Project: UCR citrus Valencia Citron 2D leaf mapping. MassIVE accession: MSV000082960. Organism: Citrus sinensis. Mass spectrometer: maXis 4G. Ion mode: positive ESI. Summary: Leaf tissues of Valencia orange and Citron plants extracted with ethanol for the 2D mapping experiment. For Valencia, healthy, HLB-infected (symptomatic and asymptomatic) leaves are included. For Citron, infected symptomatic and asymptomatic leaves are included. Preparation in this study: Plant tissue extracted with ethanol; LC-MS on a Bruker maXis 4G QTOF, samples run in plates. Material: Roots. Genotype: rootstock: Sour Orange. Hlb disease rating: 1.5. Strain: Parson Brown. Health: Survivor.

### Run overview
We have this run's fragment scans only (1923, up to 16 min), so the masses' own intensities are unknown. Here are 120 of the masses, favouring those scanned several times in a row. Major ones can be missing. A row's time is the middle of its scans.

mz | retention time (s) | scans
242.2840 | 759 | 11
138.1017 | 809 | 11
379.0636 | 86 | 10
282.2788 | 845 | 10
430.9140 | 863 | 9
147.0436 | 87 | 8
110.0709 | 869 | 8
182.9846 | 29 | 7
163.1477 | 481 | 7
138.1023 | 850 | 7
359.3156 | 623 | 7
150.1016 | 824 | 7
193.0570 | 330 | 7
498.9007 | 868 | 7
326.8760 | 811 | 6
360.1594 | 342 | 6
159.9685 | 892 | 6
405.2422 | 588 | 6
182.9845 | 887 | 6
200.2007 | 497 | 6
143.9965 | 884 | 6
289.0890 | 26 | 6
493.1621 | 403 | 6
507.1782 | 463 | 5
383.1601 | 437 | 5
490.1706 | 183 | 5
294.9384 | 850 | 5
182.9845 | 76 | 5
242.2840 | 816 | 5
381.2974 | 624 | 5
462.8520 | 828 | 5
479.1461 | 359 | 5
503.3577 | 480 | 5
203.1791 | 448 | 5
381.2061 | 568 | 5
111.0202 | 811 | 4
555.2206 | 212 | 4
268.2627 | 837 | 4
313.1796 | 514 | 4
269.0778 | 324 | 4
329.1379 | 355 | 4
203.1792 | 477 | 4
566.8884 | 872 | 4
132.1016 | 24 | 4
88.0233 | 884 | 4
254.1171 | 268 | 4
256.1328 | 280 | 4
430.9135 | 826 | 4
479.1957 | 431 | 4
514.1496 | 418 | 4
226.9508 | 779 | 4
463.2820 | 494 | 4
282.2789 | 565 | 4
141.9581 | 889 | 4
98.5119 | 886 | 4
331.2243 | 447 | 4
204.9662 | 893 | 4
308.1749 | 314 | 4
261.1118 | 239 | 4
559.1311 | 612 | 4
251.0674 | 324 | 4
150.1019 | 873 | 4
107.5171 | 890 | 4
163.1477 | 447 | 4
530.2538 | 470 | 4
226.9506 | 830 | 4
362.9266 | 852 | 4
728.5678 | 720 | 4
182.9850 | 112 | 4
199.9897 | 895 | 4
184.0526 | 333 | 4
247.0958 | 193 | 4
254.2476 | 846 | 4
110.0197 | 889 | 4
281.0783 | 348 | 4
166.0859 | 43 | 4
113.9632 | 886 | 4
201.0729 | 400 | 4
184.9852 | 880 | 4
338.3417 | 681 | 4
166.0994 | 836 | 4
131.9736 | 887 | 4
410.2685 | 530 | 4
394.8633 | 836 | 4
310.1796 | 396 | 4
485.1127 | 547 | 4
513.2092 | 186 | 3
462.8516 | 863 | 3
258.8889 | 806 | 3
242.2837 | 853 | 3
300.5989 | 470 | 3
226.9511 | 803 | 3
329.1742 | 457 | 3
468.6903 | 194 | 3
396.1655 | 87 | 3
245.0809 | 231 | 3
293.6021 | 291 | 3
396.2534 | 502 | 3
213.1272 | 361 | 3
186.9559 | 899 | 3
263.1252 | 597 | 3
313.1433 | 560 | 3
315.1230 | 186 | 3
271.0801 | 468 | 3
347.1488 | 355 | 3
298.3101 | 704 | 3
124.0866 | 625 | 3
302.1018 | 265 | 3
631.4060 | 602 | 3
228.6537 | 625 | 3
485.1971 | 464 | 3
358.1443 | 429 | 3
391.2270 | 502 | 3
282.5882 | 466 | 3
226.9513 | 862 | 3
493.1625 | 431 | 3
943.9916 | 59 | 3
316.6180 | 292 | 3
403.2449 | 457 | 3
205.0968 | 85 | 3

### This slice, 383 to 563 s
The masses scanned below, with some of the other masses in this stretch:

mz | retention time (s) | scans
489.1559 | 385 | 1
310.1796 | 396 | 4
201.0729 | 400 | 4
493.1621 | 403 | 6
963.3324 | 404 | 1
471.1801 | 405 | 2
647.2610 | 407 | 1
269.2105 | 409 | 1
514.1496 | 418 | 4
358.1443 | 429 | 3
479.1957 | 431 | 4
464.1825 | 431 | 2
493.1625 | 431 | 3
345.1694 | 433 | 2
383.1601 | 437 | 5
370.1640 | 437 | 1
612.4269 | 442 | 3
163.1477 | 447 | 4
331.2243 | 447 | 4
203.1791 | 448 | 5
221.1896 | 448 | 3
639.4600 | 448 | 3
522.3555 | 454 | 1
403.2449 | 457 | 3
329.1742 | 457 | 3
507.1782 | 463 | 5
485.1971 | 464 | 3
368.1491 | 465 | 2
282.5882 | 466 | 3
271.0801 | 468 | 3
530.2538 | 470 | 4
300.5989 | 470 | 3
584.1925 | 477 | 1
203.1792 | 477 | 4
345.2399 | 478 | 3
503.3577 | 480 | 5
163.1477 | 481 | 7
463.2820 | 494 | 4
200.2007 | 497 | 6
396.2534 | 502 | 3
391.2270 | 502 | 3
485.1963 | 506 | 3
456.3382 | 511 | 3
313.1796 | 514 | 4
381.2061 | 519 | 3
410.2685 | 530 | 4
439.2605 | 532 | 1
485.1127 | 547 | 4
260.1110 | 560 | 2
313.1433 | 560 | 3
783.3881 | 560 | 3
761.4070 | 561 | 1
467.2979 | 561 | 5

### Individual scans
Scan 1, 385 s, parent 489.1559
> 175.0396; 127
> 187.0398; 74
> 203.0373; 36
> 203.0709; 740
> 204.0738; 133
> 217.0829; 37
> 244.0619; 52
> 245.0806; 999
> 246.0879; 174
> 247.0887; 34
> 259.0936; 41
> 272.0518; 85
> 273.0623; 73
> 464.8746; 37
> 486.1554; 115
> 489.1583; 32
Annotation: Ion formula C28H25O8+; adduct and structure open.
Peak assignments: 489.1583: C28H25O8+ (precursor) | 273.0623: C11H13O8+ | 245.0806: C14H13O4+ | 203.0709: C12H11O3+ | 187.0398: C11H7O3+ | 175.0396: C10H7O3+

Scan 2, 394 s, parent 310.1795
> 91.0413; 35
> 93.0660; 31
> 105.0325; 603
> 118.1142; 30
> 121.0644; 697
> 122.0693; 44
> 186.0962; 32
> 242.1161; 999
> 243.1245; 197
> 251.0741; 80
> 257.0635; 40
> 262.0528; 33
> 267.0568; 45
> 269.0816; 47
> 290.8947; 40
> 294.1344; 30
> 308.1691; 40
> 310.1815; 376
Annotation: Ion formula C20H24NO2+; adduct and structure open.
Peak assignments: 310.1815: C20H24NO2+ (precursor) | 242.1161: C15H16NO2+ (loss of C5H8) | 121.0644: C8H9O+ | 105.0325: C7H5O+

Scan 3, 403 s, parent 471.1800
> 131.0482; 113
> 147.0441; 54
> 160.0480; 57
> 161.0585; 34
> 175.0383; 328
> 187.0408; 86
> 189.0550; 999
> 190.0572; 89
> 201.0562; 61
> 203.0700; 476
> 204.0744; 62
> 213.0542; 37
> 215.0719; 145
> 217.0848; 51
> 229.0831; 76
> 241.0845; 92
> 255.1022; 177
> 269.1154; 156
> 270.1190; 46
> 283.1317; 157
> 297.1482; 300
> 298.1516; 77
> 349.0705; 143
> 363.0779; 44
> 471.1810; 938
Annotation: Ion C29H27O6+, likely [M+H]+ of C29H26O6; structure open. Class: Coumarins and derivatives.
Peak assignments: 471.1810: C29H27O6+ (precursor) | 349.0705: C20H13O6+ | 297.1482: C19H21O3+ | 283.1317: C18H19O3+ | 269.1154: C17H17O3+ | 255.1022: C16H15O3+ | 241.0845: C15H13O3+ | 217.0848: C13H13O3+ | 215.0719: C13H11O3+ | 203.0700: C12H11O3+ | 201.0562: C12H9O3+ | 189.0550: C11H9O3+ | 175.0383: C10H7O3+ | 147.0441: C9H7O2+ | 131.0482: C9H7O+

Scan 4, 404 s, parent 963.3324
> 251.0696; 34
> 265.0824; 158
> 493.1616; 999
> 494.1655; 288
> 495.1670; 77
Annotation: Appears at about the same time as scan 3, and the two masses fit one molecule, C29H26O6, as [M+H]+ there and [2M+Na]+ here. The ion is then C58H52NaO12+.
Peak assignments: 265.0824: C15H14NaO3+

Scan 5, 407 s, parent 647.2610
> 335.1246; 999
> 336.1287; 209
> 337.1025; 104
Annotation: Ion formula C38H40NaO8+; adduct and structure open.

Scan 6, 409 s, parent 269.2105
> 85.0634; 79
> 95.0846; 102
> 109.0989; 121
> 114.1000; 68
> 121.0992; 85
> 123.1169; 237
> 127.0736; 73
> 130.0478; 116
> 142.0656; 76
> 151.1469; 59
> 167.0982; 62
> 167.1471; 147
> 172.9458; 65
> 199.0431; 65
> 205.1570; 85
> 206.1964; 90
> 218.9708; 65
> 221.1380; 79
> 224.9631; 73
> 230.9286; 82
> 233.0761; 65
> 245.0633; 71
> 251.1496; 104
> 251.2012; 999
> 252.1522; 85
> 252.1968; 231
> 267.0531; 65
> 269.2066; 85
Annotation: Best ion formula, uncertain: C16H29O3+.
Candidates for C16H28O3 [M+H]+, with the chance of each: NP45, CC1(C)CCCC2(C)C1CCC(C)(O)C2CC(=O)O (0.38) | not listed (0.62)
Peak assignments: 251.2012: C16H27O2+ (loss of H2O) | 205.1570: C14H21O+ | 151.1469: C11H19+ | 123.1169: C9H15+ | 95.0846: C7H11+ | 85.0634: C5H9O+

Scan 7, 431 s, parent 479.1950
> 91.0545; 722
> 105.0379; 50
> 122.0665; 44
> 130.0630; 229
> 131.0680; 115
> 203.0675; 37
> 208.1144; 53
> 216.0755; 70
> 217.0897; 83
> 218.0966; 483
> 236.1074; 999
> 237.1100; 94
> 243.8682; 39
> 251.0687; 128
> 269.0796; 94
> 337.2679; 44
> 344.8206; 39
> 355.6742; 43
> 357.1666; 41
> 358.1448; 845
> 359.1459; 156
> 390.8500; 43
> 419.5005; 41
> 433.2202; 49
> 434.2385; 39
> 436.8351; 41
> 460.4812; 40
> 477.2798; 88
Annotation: Low-mass fragments fit 91.0545 C7H7+.

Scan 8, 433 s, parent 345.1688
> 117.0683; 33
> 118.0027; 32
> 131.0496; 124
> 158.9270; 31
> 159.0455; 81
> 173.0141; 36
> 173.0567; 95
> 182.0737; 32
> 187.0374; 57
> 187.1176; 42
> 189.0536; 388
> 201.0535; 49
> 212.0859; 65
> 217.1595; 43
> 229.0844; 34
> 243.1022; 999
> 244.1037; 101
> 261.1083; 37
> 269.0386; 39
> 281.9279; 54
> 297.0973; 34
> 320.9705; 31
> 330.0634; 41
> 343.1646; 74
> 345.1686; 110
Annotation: Ion C20H25O5+, likely [M+H]+ of C20H24O5; structure open. Class: Coumarins and derivatives.
Candidates, with the chance of each: COc1ccc2ccc(=O)oc2c1CC(OC(=O)CC(C)C)C(C)(C)O as [M+H-H2O]+ (0.10) | C=C(C)C(COC(=O)CC(C)C)c1c(OC)ccc2ccc(=O)oc12 as [M+H]+ (0.06) | not listed (0.84)
Peak assignments: 243.1022: C15H15O3+ | 217.1595: C15H21O+ | 201.0535: C12H9O3+ | 189.0536: C11H9O3+ | 187.0374: C11H7O3+ | 131.0496: C9H7O+

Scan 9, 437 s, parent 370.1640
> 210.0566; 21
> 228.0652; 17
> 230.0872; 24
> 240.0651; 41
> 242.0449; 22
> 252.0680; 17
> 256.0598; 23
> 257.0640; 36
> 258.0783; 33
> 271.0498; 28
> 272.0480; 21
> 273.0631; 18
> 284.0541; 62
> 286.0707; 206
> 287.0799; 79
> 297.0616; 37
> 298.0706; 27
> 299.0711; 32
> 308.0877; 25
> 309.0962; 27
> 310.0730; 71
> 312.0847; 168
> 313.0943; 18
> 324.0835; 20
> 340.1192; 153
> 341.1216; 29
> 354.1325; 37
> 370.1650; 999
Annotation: Ion C21H24NO5+, likely [M+H]+ of C21H23NO5; structure open. Class: Quinolines and derivatives.
Peak assignments: 370.1650: C21H24NO5+ (precursor) | 354.1325: C20H20NO5+ (loss of CH4) | 340.1192: C19H18NO5+ (loss of C2H6) | 312.0847: C17H14NO5+ (loss of C4H10) | 298.0706: C16H12NO5+ (loss of C5H12) | 286.0707: C15H12NO5+ (loss of C6H12) | 284.0541: C15H10NO5+ (loss of C6H14) | 256.0598: C14H10NO4+ | 242.0449: C13H8NO4+ | 240.0651: C14H10NO3+ | 228.0652: C13H10NO3+ | 210.0566: C13H8NO2+

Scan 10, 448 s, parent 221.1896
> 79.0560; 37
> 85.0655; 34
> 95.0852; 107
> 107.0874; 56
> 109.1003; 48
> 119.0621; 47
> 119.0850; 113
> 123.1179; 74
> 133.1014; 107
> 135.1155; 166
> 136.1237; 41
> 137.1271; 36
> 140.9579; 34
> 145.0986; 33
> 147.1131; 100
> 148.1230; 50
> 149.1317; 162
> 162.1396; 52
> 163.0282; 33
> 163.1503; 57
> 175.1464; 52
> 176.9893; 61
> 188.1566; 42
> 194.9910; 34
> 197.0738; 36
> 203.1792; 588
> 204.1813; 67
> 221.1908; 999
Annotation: Ion formula C15H25O+; adduct and structure open.
Candidates for C15H24O [M+H]+, with the chance of each: b-Caryophyllene oxide, C=C1CCC2OC2(C)CCC2C1CC2(C)C (0.15) | not listed (0.85)
Peak assignments: 221.1908: C15H25O+ (precursor) | 203.1792: C15H23+ (loss of H2O) | 175.1464: C13H19+ (loss of C2H6O) | 149.1317: C11H17+ (loss of C4H8O) | 135.1155: C10H15+ (loss of C5H10O) | 133.1014: C10H13+ (loss of C5H12O) | 123.1179: C9H15+ (loss of C6H10O) | 119.0850: C9H11+ | 109.1003: C8H13+ | 95.0852: C7H11+ | 85.0655: C5H9O+

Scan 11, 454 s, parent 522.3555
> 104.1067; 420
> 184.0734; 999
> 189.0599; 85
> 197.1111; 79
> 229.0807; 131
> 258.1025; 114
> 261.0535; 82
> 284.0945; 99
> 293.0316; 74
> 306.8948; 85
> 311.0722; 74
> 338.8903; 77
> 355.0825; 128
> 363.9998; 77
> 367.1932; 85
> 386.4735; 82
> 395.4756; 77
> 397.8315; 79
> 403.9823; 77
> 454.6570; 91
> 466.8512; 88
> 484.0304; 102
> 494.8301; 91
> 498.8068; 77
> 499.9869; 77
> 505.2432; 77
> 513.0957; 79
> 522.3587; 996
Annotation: Lipid: LPC 18:1 (C26H52NO7P, [M+H]+). The chain is known only by its carbons and double bonds.
Peak assignments: 522.3587: C26H53NO7P+ (precursor) | 184.0734: C5H15NO4P+ | 104.1067: C5H14NO+

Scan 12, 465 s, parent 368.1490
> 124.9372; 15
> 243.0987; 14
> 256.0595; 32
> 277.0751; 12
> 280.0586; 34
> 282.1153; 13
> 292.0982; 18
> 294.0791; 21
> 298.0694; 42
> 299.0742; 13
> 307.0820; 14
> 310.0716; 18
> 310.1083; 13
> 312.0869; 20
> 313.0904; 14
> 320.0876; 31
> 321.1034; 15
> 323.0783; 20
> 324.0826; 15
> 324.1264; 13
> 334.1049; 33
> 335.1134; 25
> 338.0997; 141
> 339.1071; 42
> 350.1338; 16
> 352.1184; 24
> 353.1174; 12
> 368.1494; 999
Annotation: Ion C21H22NO5+, likely [M+H]+ of C21H21NO5; structure open. Class: Quinolines and derivatives.
Peak assignments: 368.1494: C21H22NO5+ (precursor) | 352.1184: C20H18NO5+ (loss of CH4) | 338.0997: C19H16NO5+ (loss of C2H6) | 334.1049: C20H16NO4+ | 312.0869: C17H14NO5+ (loss of C4H8) | 310.1083: C18H16NO4+ (loss of C3H6O) | 310.0716: C17H12NO5+ (loss of C4H10) | 298.0694: C16H12NO5+ (loss of C5H10) | 292.0982: C18H14NO3+ (loss of C3H8O2) | 280.0586: C16H10NO4+ (loss of C5H12O) | 256.0595: C14H10NO4+

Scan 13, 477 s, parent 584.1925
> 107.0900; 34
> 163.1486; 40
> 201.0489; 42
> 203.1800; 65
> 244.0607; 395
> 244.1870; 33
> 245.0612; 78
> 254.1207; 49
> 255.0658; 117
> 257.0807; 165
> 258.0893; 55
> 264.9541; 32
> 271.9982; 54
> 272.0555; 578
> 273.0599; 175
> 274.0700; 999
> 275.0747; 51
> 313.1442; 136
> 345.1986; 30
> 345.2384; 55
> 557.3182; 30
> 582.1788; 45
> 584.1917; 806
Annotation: Ion formula C33H30NO9+; adduct and structure open.
Peak assignments: 584.1917: C33H30NO9+ (precursor) | 313.1442: C19H21O4+ | 274.0700: C14H12NO5+ | 272.0555: C14H10NO5+ | 258.0893: C18H12NO+ | 257.0807: C15H13O4+ | 255.0658: C15H11O4+ | 244.0607: C13H10NO4+ | 163.1486: C12H19+

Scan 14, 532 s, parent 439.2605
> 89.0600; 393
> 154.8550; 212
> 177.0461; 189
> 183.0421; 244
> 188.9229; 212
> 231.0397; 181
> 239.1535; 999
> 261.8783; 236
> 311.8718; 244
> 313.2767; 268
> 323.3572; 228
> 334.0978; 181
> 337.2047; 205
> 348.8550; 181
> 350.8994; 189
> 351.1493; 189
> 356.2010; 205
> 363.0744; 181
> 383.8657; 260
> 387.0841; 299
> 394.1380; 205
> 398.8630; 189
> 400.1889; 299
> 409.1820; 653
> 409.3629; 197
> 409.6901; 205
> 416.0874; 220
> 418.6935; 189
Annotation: Low-mass fragments fit 89.0600 C4H9O2+.

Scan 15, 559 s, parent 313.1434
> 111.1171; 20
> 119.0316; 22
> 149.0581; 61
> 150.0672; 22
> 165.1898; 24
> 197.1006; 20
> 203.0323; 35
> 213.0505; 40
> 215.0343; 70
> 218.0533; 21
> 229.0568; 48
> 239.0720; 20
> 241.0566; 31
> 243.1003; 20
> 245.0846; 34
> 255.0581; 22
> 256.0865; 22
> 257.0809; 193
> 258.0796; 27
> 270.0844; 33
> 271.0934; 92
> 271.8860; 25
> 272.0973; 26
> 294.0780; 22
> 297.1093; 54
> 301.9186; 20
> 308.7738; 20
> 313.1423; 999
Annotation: Ion formula C19H21O4+; adduct and structure open. Possibly formed in the source.

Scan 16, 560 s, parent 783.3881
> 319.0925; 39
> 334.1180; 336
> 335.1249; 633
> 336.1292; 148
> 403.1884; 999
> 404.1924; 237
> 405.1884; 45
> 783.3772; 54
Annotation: Best ion formula, uncertain: C48H56NaO8+. Class: Coumarins and derivatives.

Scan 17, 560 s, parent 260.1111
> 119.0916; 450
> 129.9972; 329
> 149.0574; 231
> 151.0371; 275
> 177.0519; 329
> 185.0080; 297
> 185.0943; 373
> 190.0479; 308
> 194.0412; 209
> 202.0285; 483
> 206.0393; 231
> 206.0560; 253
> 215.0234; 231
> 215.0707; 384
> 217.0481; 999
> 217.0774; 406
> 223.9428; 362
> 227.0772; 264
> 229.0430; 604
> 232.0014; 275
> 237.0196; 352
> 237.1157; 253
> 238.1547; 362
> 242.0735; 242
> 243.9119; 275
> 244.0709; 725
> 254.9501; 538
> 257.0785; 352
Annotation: Neutral losses: C2H8NO4P to 119.0916.

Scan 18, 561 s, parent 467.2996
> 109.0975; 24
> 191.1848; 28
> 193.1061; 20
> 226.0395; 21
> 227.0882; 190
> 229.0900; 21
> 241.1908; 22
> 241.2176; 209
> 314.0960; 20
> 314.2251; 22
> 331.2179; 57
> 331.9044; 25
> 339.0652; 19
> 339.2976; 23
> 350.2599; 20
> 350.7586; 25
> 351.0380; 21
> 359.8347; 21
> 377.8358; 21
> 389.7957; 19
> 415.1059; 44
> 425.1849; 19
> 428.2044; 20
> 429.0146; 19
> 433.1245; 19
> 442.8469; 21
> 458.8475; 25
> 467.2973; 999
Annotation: Best ion formula, uncertain: C24H44NaO7+. This ion alone may not settle the call.
Peak assignments: 467.2973: C24H44NaO7+ (precursor) | 241.2176: C15H29O2+ | 227.0882: C9H16NaO5+ | 193.1061: C8H17O5+

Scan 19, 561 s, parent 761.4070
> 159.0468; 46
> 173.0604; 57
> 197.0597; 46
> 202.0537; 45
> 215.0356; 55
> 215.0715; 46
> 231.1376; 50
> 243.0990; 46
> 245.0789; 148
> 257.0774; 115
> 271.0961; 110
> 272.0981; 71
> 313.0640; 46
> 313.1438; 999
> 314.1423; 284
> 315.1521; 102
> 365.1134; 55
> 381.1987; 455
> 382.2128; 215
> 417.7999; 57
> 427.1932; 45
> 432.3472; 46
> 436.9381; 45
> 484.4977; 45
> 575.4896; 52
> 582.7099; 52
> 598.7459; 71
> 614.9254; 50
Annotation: Best ion formula, uncertain: C48H57O8+. This ion alone may not settle the call.
Peak assignments: 427.1932: C28H27O4+ | 365.1134: C25H17O3+ | 313.1438: C19H21O4+ | 271.0961: C16H15O4+ | 245.0789: C14H13O4+ | 231.1376: C15H19O2+ | 215.0715: C13H11O3+ | 215.0356: C12H7O4+ | 197.0597: C13H9O2+ | 173.0604: C11H9O2+

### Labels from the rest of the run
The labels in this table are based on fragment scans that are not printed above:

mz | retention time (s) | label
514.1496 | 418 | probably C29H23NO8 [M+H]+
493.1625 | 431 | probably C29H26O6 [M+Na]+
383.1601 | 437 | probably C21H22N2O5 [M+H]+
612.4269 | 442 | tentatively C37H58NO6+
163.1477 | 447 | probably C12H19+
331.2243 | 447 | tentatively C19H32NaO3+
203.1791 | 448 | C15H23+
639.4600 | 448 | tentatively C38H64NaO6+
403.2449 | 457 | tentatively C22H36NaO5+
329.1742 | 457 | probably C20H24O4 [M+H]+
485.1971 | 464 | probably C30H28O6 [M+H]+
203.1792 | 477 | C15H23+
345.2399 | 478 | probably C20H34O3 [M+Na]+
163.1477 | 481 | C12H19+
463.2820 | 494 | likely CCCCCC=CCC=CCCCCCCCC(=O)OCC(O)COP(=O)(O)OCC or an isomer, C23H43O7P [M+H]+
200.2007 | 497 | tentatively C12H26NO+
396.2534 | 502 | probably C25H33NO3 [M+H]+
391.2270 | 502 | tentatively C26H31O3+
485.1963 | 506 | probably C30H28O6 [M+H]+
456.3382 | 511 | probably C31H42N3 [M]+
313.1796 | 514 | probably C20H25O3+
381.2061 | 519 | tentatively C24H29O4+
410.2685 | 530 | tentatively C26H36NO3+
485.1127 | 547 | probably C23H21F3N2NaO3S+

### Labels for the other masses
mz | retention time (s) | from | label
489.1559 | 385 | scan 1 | C28H25O8+
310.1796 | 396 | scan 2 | C20H24NO2+
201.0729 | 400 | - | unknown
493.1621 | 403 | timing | probably [M+Na]+ of the molecule that gives 471.1801 (C29H26O6)
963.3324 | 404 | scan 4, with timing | probably [2M+Na]+ of the molecule that gives 471.1801 (C29H26O6)
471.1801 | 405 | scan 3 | probably C29H26O6 [M+H]+
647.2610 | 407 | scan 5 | C38H40NaO8+
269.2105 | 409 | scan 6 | tentatively C16H29O3+
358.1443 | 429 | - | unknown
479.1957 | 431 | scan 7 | unknown
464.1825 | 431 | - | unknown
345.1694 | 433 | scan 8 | probably C20H24O5 [M+H]+
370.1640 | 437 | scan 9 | probably C21H23NO5 [M+H]+
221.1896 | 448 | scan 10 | C15H25O+
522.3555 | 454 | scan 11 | LPC 18:1, C26H52NO7P [M+H]+
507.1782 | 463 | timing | probably [M+Na]+ of the molecule that gives 485.1971 (C30H28O6)
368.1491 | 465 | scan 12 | probably C21H21NO5 [M+H]+
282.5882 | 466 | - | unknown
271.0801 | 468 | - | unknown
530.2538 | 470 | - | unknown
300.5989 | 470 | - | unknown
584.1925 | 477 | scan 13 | C33H30NO9+
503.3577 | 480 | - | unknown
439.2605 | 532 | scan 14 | unknown
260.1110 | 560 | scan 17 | unknown
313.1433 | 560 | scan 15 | probably C19H21O4+
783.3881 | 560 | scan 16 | tentatively C48H56NaO8+
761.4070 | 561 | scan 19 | tentatively C48H57O8+
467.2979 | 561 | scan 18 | tentatively C24H44NaO7+

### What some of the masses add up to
- At 405 s, 3 masses probably come from one molecule, C29H26O6: 471.1801 [M+H]+, 493.1621 [M+Na]+ and 963.3324 [2M+Na]+.
- At 464 s, 2 masses probably come from one molecule, C30H28O6: 485.1971 [M+H]+ and 507.1782 [M+Na]+.